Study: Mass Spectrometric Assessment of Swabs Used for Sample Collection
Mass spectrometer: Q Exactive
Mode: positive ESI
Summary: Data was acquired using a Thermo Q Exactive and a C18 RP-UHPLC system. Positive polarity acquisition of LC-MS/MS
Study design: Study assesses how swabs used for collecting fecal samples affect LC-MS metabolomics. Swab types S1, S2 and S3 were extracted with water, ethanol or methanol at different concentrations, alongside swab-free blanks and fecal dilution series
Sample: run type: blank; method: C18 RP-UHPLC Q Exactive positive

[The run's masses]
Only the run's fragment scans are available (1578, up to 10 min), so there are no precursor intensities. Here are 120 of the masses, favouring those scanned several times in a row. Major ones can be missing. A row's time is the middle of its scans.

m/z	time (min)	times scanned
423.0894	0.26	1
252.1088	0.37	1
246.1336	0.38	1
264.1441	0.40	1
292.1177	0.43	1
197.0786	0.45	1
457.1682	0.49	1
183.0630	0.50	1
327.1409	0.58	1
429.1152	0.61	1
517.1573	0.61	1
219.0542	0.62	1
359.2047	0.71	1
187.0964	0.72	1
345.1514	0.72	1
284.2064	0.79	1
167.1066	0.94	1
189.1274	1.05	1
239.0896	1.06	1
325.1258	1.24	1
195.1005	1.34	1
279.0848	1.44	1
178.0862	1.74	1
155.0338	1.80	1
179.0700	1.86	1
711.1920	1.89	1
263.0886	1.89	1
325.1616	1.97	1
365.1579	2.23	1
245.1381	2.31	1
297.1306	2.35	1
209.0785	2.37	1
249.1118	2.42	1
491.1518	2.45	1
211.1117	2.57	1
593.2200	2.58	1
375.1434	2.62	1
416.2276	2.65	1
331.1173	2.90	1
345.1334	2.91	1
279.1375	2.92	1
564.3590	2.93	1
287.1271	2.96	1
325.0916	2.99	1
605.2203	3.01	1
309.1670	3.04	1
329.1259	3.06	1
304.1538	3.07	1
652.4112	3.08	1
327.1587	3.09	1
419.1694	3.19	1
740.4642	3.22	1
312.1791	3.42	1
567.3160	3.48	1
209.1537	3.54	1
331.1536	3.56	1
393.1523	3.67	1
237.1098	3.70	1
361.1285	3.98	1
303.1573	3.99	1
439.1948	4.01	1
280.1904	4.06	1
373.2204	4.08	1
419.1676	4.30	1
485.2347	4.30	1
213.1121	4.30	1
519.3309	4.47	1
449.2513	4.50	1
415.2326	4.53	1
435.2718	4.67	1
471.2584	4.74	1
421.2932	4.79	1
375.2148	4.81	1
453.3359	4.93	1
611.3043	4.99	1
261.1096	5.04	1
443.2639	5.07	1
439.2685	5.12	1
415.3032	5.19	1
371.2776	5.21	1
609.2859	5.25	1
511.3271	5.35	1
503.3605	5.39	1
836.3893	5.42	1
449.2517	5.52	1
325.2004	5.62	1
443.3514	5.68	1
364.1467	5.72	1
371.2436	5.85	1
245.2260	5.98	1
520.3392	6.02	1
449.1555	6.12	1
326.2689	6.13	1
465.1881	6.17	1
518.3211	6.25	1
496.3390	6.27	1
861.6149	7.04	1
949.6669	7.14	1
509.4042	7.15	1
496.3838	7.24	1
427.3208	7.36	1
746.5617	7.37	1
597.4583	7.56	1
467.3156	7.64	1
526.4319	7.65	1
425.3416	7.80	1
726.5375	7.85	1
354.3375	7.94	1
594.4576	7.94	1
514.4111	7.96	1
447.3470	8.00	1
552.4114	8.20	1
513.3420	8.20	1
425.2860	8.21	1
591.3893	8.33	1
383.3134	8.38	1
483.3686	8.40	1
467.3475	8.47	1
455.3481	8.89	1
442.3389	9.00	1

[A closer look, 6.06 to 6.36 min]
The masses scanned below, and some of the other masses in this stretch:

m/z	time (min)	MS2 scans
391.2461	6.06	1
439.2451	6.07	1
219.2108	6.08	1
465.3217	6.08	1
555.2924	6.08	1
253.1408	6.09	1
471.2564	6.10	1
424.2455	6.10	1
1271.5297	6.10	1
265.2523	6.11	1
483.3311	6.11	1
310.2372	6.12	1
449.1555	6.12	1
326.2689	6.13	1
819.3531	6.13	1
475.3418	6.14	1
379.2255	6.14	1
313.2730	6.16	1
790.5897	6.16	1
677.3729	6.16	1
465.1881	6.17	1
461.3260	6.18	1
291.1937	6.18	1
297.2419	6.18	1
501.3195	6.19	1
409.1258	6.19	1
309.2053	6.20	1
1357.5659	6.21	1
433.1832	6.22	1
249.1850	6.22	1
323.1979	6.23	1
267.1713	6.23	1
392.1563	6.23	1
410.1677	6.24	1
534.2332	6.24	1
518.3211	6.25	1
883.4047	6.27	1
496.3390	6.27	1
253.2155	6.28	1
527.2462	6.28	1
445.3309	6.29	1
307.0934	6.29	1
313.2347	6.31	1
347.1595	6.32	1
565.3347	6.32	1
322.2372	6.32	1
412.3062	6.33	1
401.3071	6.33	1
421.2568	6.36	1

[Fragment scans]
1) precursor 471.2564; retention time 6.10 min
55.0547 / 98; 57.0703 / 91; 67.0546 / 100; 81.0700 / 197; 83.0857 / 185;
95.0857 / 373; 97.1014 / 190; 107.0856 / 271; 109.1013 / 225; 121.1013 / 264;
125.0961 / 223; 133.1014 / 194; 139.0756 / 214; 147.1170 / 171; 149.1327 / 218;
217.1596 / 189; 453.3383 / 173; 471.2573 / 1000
By mass alone: 149.1327 C11H17+, 147.1170 C11H15+, 133.1014 C10H13+, 125.0961 C8H13O+, 121.1013 C9H13+, 109.1013 C8H13+, 107.0856 C8H11+, 97.1014 C7H13+, 95.0857 C7H11+, 83.0857 C6H11+, 81.0700 C6H9+, 67.0546 C5H7+, 57.0703 C4H9+, 55.0547 C4H7+. Candidate ion formulas, none certain: C28H39O4S+, score 0.22.

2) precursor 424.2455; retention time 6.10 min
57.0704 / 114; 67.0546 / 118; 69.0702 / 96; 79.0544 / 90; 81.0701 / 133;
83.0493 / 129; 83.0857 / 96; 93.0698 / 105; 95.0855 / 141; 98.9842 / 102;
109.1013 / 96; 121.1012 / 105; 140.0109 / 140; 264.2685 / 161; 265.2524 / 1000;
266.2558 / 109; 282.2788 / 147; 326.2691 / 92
Candidate ion formulas, none certain: C19H39NO7P+, score 0.77. If right, neutral C19H38NO7P, [M+H]+. Under C19H39NO7P+: fragments: 326.2691 C19H36NO3+, 282.2788 C18H36NO+, 265.2524 C18H33O+, 264.2685 C18H34N+, 140.0109 C2H7NO4P+, 121.1012 C9H13+, 109.1013 C8H13+, 98.9842 H4O4P+, 95.0855 C7H11+, 93.0698 C7H9+, 83.0857 C6H11+, 83.0493 C5H7O+, 81.0701 C6H9+, 79.0544 C6H7+, 69.0702 C5H9+, 67.0546 C5H7+, 57.0704 C4H9+.

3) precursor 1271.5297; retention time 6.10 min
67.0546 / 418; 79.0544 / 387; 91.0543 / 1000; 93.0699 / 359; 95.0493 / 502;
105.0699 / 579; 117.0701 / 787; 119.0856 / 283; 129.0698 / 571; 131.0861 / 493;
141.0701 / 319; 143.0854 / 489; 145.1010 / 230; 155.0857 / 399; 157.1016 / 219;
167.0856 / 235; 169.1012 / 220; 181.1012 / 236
By mass alone: 169.1012 C13H13+, 157.1016 C12H13+, 155.0857 C12H11+, 145.1010 C11H13+, 143.0854 C11H11+, 141.0701 C11H9+, 131.0861 C10H11+, 129.0698 C10H9+, 119.0856 C9H11+, 117.0701 C9H9+, 105.0699 C8H9+, 95.0493 C6H7O+, 93.0699 C7H9+, 91.0543 C7H7+, 79.0544 C6H7+, 67.0546 C5H7+.

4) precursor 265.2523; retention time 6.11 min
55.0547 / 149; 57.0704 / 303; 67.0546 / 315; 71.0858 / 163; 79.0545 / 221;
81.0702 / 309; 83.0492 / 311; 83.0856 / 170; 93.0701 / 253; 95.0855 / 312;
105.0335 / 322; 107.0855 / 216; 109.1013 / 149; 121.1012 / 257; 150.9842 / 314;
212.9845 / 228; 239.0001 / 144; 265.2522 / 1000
Ion formula C18H33O+; adduct and structure open.
Peak assignments:
- 55.0547 C4H7+
- 57.0704 C4H9+
- 67.0546 C5H7+
- 71.0858 C5H11+
- 79.0545 C6H7+
- 81.0702 C6H9+
- 83.0492 C5H7O+
- 83.0856 C6H11+
- 93.0701 C7H9+
- 95.0855 C7H11+
- 107.0855 C8H11+
- 109.1013 C8H13+
- 121.1012 C9H13+
- 265.2522 C18H33O+ (precursor)
Ranked candidates for C18H32O [M+H]+:
- C#CC(O)C=CCCCCCCCCCCCCC (in silico): 0.08
- C#CC=CC(O)CCCCCCCCCCCCC (in silico): 0.03
- other: 0.89

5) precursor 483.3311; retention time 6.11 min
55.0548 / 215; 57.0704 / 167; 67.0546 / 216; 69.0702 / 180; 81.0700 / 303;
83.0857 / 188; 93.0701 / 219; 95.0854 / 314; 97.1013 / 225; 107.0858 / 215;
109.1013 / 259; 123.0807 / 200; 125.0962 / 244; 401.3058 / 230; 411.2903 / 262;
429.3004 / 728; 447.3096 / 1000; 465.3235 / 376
Ion formula C27H47O7+; adduct and structure open.
Peak assignments:
- 55.0548 C4H7+
- 57.0704 C4H9+
- 67.0546 C5H7+
- 69.0702 C5H9+
- 81.0700 C6H9+
- 83.0857 C6H11+
- 93.0701 C7H9+
- 95.0854 C7H11+
- 97.1013 C7H13+
- 107.0858 C8H11+
- 109.1013 C8H13+
- 123.0807 C8H11O+
- 125.0962 C8H13O+
- 401.3058 C26H41O3+
- 411.2903 C27H39O3+
- 429.3004 C27H41O4+
- 447.3096 C27H43O5+

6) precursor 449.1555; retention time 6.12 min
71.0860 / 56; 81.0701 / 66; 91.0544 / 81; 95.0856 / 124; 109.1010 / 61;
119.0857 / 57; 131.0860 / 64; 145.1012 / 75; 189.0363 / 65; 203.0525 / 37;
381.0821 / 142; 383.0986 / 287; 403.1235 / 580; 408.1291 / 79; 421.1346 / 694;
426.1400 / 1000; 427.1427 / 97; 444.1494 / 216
By mass alone: 145.1012 C11H13+, 131.0860 C10H11+, 119.0857 C9H11+, 109.1010 C8H13+, 95.0856 C7H11+, 91.0544 C7H7+, 81.0701 C6H9+, 71.0860 C5H11+.

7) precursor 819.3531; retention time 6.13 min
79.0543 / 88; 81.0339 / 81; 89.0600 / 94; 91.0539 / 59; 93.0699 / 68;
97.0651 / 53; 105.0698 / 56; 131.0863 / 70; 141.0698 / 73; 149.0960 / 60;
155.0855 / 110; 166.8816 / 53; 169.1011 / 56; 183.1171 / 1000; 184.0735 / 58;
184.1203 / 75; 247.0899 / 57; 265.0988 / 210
By mass alone: 169.1011 C13H13+, 155.0855 C12H11+, 149.0960 C10H13O+, 141.0698 C11H9+, 105.0698 C8H9+, 97.0651 C6H9O+, 93.0699 C7H9+, 91.0539 C7H7+, 89.0600 C4H9O2+, 81.0339 C5H5O+, 79.0543 C6H7+.

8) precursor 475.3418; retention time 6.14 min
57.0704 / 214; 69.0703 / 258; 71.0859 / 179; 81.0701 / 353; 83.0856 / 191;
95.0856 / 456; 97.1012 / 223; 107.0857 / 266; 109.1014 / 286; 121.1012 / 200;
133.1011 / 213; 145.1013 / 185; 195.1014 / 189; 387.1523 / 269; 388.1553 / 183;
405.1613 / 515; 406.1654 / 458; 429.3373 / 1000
Ion formula C29H47O5+; adduct and structure open.
Peak assignments:
- 57.0704 C4H9+
- 69.0703 C5H9+
- 71.0859 C5H11+
- 81.0701 C6H9+
- 83.0856 C6H11+
- 95.0856 C7H11+
- 97.1012 C7H13+
- 107.0857 C8H11+
- 109.1014 C8H13+
- 121.1012 C9H13+
- 133.1011 C10H13+
- 145.1013 C11H13+
- 195.1014 C11H15O3+
- 429.3373 C28H45O3+

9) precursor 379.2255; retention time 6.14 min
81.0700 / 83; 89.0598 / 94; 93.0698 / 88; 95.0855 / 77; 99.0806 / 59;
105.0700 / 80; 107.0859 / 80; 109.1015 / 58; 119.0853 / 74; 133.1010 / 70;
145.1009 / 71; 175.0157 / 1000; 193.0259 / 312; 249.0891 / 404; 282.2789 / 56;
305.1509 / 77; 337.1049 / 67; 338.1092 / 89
By mass alone: 145.1009 C11H13+, 133.1010 C10H13+, 119.0853 C9H11+, 109.1015 C8H13+, 107.0859 C8H11+, 105.0700 C8H9+, 99.0806 C6H11O+, 95.0855 C7H11+, 93.0698 C7H9+, 89.0598 C4H9O2+, 81.0700 C6H9+.

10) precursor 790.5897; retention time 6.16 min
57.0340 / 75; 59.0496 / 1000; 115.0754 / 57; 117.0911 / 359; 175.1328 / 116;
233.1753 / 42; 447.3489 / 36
Likely CC(O)COC(C)COC(C)COC(C)COC(C)COC(C)COC(C)COC(C)COC(C)COC(C)COC(C)COC(C)COC(C)CO (C39H80O14, [M+NH4]+). Likely class: Organooxygen compounds.
Peak assignments:
- 57.0340 C3H5O+
- 59.0496 C3H7O+
- 115.0754 C6H11O2+
- 117.0911 C6H13O2+
- 175.1328 C9H19O3+
- 233.1753 C12H25O4+
Ranked candidates for C39H80O14 [M+NH4]+:
- CC(O)COC(C)COC(C)COC(C)COC(C)COC(C)COC(C)COC(C)COC(C)COC(C)COC(C)COC(C)COC(C)CO: 0.77
- other: 0.23

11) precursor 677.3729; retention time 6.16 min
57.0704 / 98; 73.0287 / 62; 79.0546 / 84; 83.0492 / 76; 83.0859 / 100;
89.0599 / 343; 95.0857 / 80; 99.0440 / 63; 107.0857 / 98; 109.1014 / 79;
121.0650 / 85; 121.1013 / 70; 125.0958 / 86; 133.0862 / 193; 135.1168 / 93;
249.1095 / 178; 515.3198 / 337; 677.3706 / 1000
Precursor loses C6H10O5 to 515.3198. Candidate ion formulas, none certain: C33H57O14+, score 0.50; C31H58NaO14+, score 0.10. If right, neutral C33H56O14, [M+H]+. Under C33H57O14+: assigned product ions: 515.3198 C27H47O9+, 135.1168 C10H15+, 133.0862 C6H13O3+, 125.0958 C8H13O+, 121.1013 C9H13+, 121.0650 C8H9O+, 109.1014 C8H13+, 107.0857 C8H11+, 99.0440 C5H7O2+, 95.0857 C7H11+, 89.0599 C4H9O2+, 83.0859 C6H11+, 83.0492 C5H7O+, 79.0546 C6H7+, 73.0287 C3H5O2+, 57.0704 C4H9+.

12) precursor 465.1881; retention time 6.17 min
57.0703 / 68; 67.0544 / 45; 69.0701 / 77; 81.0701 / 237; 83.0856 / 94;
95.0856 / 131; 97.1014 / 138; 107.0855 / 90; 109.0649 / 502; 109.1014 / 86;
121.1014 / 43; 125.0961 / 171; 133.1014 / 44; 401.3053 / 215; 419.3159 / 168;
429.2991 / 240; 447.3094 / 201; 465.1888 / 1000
Tentative composition C25H30NaO7+. Another ion of the same compound would help confirm this.
Peak assignments:
- 57.0703 C4H9+
- 67.0544 C5H7+
- 69.0701 C5H9+
- 81.0701 C6H9+
- 83.0856 C6H11+
- 95.0856 C7H11+
- 97.1014 C7H13+
- 107.0855 C8H11+
- 109.0649 C7H9O+
- 109.1014 C8H13+
- 121.1014 C9H13+
- 125.0961 C8H13O+
- 133.1014 C10H13+
- 465.1888 C25H30NaO7+ (precursor)

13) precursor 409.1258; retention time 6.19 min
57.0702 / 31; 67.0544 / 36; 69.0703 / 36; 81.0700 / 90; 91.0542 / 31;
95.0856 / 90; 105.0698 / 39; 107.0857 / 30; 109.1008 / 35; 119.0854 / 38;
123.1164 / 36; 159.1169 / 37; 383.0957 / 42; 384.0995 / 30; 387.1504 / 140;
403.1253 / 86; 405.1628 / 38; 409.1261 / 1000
Tentative composition C21H22NaO7+. A better scan would help confirm this.
Peak assignments:
- 57.0702 C4H9+
- 67.0544 C5H7+
- 69.0703 C5H9+
- 81.0700 C6H9+
- 91.0542 C7H7+
- 95.0856 C7H11+
- 105.0698 C8H9+
- 107.0857 C8H11+
- 109.1008 C8H13+
- 119.0854 C9H11+
- 123.1164 C9H15+
- 159.1169 C12H15+
- 409.1261 C21H22NaO7+ (precursor)

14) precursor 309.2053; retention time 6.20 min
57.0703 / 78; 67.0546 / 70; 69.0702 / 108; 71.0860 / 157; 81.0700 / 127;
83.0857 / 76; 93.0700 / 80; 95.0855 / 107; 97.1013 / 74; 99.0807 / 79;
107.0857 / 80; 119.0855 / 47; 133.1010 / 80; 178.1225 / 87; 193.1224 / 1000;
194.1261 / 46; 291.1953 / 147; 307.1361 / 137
Tentatively the lipid FA 18:4;O2 (C18H28O4, [M+H]+).
Peak assignments:
- 57.0703 C4H9+
- 67.0546 C5H7+
- 69.0702 C5H9+
- 71.0860 C5H11+
- 81.0700 C6H9+
- 83.0857 C6H11+
- 93.0700 C7H9+
- 95.0855 C7H11+
- 97.1013 C7H13+
- 99.0807 C6H11O+
- 107.0857 C8H11+
- 119.0855 C9H11+
- 133.1010 C10H13+
- 193.1224 C12H17O2+
- 291.1953 C18H27O3+

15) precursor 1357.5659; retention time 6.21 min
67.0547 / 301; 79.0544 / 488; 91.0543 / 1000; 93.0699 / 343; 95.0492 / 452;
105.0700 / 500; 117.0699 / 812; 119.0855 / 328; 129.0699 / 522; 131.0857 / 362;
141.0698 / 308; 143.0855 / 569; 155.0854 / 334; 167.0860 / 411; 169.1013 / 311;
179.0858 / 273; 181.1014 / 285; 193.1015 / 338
By mass alone: 169.1013 C13H13+, 155.0854 C12H11+, 143.0855 C11H11+, 141.0698 C11H9+, 131.0857 C10H11+, 129.0699 C10H9+, 119.0855 C9H11+, 117.0699 C9H9+, 105.0700 C8H9+, 95.0492 C6H7O+, 93.0699 C7H9+, 91.0543 C7H7+, 79.0544 C6H7+, 67.0547 C5H7+.

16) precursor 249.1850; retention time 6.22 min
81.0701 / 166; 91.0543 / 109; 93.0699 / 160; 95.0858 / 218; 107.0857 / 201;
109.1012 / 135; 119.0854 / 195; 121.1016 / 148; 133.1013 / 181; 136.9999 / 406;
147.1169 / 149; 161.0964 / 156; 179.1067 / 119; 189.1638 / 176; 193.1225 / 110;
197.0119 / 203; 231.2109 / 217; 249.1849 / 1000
Ion formula C16H25O2+; adduct and structure open.
Peak assignments:
- 81.0701 C6H9+
- 91.0543 C7H7+
- 93.0699 C7H9+
- 95.0858 C7H11+
- 107.0857 C8H11+
- 109.1012 C8H13+
- 119.0854 C9H11+
- 121.1016 C9H13+
- 133.1013 C10H13+
- 147.1169 C11H15+
- 161.0964 C11H13O+
- 179.1067 C11H15O2+
- 189.1638 C14H21+
- 193.1225 C12H17O2+
- 249.1849 C16H25O2+ (precursor)

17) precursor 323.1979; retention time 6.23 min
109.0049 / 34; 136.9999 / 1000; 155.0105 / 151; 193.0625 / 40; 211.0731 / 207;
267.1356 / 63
Likely butyl 3-dibutoxyphosphorylpropanoate, CCCCOC(=O)CCP(=O)(OCCCC)OCCCC (C15H31O5P, [M+H]+).
Peak assignments:
- 136.9999 C3H6O4P+
- 155.0105 C3H8O5P+
- 211.0731 C7H16O5P+
- 267.1356 C11H24O5P+
Ranked candidates for C15H31O5P [M+H]+:
- butyl 3-dibutoxyphosphorylpropanoate, CCCCOC(=O)CCP(=O)(OCCCC)OCCCC: 0.73
- other: 0.27

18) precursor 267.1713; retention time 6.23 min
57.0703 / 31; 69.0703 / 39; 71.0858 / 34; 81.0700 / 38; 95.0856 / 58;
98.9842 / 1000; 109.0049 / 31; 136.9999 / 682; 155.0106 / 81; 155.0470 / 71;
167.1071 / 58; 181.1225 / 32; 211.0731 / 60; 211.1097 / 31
Tentatively Tributyl phosphate, CCCCOP(=O)(OCCCC)OCCCC (C12H27O4P, [M+H]+).
Peak assignments:
- 95.0856 C7H11+
- 98.9842 H4O4P+
- 155.0470 C4H12O4P+
Ranked candidates for C12H27O4P [M+H]+:
- Tributyl phosphate, CCCCOP(=O)(OCCCC)OCCCC: 0.55
- Triisobutyl phosphate, CC(C)COP(=O)(OCC(C)C)OCC(C)C: 0.05
- other: 0.40

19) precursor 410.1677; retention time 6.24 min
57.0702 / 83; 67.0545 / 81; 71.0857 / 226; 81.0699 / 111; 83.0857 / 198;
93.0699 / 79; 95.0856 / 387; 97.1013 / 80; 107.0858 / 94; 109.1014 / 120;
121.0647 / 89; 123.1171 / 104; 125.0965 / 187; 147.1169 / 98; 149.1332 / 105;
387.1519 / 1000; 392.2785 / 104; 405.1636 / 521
By mass alone: 149.1332 C11H17+, 147.1169 C11H15+, 125.0965 C8H13O+, 123.1171 C9H15+, 121.0647 C8H9O+, 109.1014 C8H13+, 107.0858 C8H11+, 97.1013 C7H13+, 95.0856 C7H11+, 93.0699 C7H9+, 83.0857 C6H11+, 81.0699 C6H9+, 71.0857 C5H11+, 67.0545 C5H7+, 57.0702 C4H9+.

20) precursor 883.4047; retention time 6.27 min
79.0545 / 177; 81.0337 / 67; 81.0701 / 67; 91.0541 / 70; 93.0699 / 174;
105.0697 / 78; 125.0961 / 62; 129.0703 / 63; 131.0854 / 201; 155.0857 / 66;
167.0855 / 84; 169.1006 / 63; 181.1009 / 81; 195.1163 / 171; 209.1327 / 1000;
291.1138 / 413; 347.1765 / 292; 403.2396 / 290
By mass alone: 169.1006 C13H13+, 155.0857 C12H11+, 131.0854 C10H11+, 129.0703 C10H9+, 125.0961 C8H13O+, 105.0697 C8H9+, 93.0699 C7H9+, 91.0541 C7H7+, 81.0701 C6H9+, 81.0337 C5H5O+, 79.0545 C6H7+.

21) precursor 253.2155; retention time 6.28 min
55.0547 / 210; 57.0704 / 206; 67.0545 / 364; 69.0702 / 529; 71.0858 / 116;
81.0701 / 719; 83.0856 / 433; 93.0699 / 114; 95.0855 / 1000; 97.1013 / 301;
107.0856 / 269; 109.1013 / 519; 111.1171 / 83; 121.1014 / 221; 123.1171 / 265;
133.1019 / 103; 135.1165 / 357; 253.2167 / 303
Ion formula C16H29O2+; adduct and structure open.
Peak assignments:
- 55.0547 C4H7+
- 57.0704 C4H9+
- 67.0545 C5H7+
- 69.0702 C5H9+
- 71.0858 C5H11+
- 81.0701 C6H9+
- 83.0856 C6H11+
- 93.0699 C7H9+
- 95.0855 C7H11+
- 97.1013 C7H13+
- 107.0856 C8H11+
- 109.1013 C8H13+
- 111.1171 C8H15+
- 121.1014 C9H13+
- 123.1171 C9H15+
- 133.1019 C10H13+
- 135.1165 C10H15+
- 253.2167 C16H29O2+ (precursor)

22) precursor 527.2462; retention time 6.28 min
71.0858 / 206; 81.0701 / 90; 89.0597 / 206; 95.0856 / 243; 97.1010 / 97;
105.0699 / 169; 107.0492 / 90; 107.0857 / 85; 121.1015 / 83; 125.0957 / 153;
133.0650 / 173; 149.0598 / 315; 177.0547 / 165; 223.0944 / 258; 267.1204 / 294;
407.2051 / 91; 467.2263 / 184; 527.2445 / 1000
Precursor loses C2H4O2 to 467.2263. By mass alone: 121.1015 C9H13+, 107.0857 C8H11+, 107.0492 C7H7O+, 105.0699 C8H9+, 97.1010 C7H13+, 95.0856 C7H11+, 89.0597 C4H9O2+, 81.0701 C6H9+, 71.0858 C5H11+. Candidate ion formulas, none certain: C24H40NaO11+, score 0.39.

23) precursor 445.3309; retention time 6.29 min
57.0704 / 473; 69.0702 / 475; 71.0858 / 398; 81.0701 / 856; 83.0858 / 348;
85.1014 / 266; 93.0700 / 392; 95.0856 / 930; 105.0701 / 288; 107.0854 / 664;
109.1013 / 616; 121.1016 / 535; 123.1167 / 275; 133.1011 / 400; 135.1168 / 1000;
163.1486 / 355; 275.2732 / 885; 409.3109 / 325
Level 3: related to the [M+H]+ ion of Ergosterol peroxide, CC(C)C(C)C=CC(C)C1CCC2C1(C)CCC1C23C=CC2(CC(O)CCC12C)OO3, with +O (+15.9949 Da). (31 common, 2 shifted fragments) Ion C28H45O4+, neutral C28H44O4. Treat the relationship as a lead only.
Peak assignments:
- 57.0704 C4H9+
- 69.0702 C5H9+
- 81.0701 C6H9+
- 83.0858 C6H11+
- 93.0700 C7H9+
- 95.0856 C7H11+
- 105.0701 C8H9+
- 107.0854 C8H11+
- 109.1013 C8H13+
- 121.1016 C9H13+
- 123.1167 C9H15+
- 133.1011 C10H13+
- 135.1168 C10H15+
- 163.1486 C12H19+
- 409.3109 C28H41O2+

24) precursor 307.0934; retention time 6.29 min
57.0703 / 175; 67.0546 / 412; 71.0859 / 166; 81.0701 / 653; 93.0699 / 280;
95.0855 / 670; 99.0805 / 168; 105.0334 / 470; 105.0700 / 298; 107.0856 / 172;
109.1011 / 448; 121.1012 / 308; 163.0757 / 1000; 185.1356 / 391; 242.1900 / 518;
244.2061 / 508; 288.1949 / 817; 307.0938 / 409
Ion C17H16NaO4+, likely [M+Na]+ of C17H16O4; structure open. A better scan would help confirm this.
Peak assignments:
- 57.0703 C4H9+
- 67.0546 C5H7+
- 71.0859 C5H11+
- 81.0701 C6H9+
- 93.0699 C7H9+
- 95.0855 C7H11+
- 99.0805 C6H11O+
- 105.0334 C7H5O+
- 105.0700 C8H9+
- 107.0856 C8H11+
- 121.1012 C9H13+
- 163.0757 C10H11O2+
- 307.0938 C17H16NaO4+ (precursor)
Ranked candidates for C17H16O4 [M+Na]+:
- CC(COC(=O)c1ccccc1)OC(=O)c1ccccc1: 0.38
- 3-benzoyloxypropyl benzoate, O=C(OCCCOC(=O)c1ccccc1)c1ccccc1: 0.11
- other: 0.51

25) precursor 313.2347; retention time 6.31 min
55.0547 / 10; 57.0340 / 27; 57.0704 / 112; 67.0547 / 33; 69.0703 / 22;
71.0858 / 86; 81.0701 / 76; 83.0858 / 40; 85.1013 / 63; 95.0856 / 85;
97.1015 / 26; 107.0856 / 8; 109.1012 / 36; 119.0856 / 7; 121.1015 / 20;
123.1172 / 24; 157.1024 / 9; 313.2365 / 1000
Ion C16H34NaO4+, likely [M+Na]+ of C16H34O4; structure open. Another ion of the same compound would help confirm this.
Peak assignments:
- 55.0547 C4H7+
- 57.0340 C3H5O+
- 57.0704 C4H9+
- 67.0547 C5H7+
- 69.0703 C5H9+
- 71.0858 C5H11+
- 81.0701 C6H9+
- 83.0858 C6H11+
- 85.1013 C6H13+
- 95.0856 C7H11+
- 97.1015 C7H13+
- 107.0856 C8H11+
- 109.1012 C8H13+
- 119.0856 C9H11+
- 121.1015 C9H13+
- 123.1172 C9H15+
- 313.2365 C16H34NaO4+ (precursor)

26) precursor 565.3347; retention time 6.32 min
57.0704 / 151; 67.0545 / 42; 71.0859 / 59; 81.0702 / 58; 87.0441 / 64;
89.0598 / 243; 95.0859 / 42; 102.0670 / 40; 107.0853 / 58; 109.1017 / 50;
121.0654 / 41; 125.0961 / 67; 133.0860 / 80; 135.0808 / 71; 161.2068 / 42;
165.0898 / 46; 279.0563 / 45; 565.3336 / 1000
By mass alone: 135.0808 C9H11O+, 133.0860 C6H13O3+, 125.0961 C8H13O+, 121.0654 C8H9O+, 109.1017 C8H13+, 107.0853 C8H11+, 95.0859 C7H11+, 89.0598 C4H9O2+, 87.0441 C4H7O2+, 81.0702 C6H9+, 71.0859 C5H11+, 67.0545 C5H7+, 57.0704 C4H9+. Candidate ion formulas, none certain: C31H49O9+, score 0.11.

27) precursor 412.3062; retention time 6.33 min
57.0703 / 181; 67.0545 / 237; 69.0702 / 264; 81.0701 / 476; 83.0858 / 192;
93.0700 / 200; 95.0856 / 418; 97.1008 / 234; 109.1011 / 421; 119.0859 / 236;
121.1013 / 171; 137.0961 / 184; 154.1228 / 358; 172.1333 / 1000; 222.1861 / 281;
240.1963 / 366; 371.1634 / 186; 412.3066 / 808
Candidate ion formulas, none certain: C23H42NO5+, score 0.72. Under C23H42NO5+: fragment formulas: 240.1963 C14H26NO2+, 222.1861 C14H24NO+, 172.1333 C9H18NO2+, 154.1228 C9H16NO+, 137.0961 C9H13O+, 121.1013 C9H13+, 119.0859 C9H11+, 109.1011 C8H13+, 97.1008 C7H13+, 95.0856 C7H11+, 93.0700 C7H9+, 83.0858 C6H11+, 81.0701 C6H9+, 69.0702 C5H9+, 67.0545 C5H7+, 57.0703 C4H9+.

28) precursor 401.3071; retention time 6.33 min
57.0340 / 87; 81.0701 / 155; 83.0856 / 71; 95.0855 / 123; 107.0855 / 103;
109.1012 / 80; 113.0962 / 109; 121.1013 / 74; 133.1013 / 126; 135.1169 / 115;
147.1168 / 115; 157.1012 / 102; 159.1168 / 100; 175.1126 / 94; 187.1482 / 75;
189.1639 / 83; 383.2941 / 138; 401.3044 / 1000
By mass alone: 159.1168 C12H15+, 157.1012 C12H13+, 147.1168 C11H15+, 135.1169 C10H15+, 133.1013 C10H13+, 121.1013 C9H13+, 113.0962 C7H13O+, 109.1012 C8H13+, 107.0855 C8H11+, 95.0855 C7H11+, 83.0856 C6H11+, 81.0701 C6H9+, 57.0340 C3H5O+.

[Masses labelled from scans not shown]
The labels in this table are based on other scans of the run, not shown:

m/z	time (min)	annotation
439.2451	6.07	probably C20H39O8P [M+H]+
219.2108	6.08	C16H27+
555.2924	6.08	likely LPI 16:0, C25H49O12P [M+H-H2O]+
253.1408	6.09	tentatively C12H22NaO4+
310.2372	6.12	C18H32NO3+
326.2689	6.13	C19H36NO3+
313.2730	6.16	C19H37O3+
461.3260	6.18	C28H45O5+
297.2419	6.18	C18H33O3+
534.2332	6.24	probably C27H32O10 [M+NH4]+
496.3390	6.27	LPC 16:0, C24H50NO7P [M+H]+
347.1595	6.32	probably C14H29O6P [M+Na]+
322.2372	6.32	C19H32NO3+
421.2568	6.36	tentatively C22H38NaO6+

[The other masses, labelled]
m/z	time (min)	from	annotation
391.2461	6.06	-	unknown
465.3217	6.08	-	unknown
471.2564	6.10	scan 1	unknown
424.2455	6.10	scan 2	unknown
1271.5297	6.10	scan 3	unknown
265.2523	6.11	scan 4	C18H33O+
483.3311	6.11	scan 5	C27H47O7+
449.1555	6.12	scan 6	unknown
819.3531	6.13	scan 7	unknown
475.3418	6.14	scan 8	C29H47O5+
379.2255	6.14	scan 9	unknown
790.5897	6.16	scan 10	likely CC(O)COC(C)COC(C)COC(C)COC(C)COC(C)COC(C)COC(C)COC(C)COC(C)COC(C)COC(C)COC(C)CO, C39H80O14 [M+NH4]+, usually a lab contaminant
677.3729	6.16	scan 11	unknown
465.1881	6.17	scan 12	tentatively C25H30NaO7+
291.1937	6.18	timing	probably [M+H-H2O]+ of the molecule that gives 309.2053 (tentatively FA 18:4;O2)
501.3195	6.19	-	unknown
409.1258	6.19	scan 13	tentatively C21H22NaO7+
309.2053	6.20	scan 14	tentatively FA 18:4;O2, C18H28O4 [M+H]+
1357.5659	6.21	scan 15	unknown
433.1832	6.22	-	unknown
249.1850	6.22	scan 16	C16H25O2+
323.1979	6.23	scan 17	likely butyl 3-dibutoxyphosphorylpropanoate, C15H31O5P [M+H]+, usually a lab contaminant
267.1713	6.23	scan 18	tentatively Tributyl phosphate, C12H27O4P [M+H]+, usually a lab contaminant
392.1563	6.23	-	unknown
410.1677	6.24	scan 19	unknown
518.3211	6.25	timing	probably [M+Na]+ of the molecule that gives 496.3390 (LPC 16:0)
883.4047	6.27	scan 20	unknown
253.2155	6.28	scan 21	C16H29O2+
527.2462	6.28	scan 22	unknown
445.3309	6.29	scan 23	probably C28H44O4 [M+H]+
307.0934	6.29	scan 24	probably C17H16O4 [M+Na]+
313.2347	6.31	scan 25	probably C16H34O4 [M+Na]+
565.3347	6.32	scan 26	unknown
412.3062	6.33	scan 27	unknown
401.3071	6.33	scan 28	unknown

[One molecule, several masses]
- At 6.20 min, 2 masses probably come from one molecule, tentatively FA 18:4;O2 (C18H28O4): 309.2053 [M+H]+ and 291.1937 [M+H-H2O]+.
- At 6.27 min, 2 masses probably come from one molecule, LPC 16:0 (C24H50NO7P): 496.3390 [M+H]+ and 518.3211 [M+Na]+.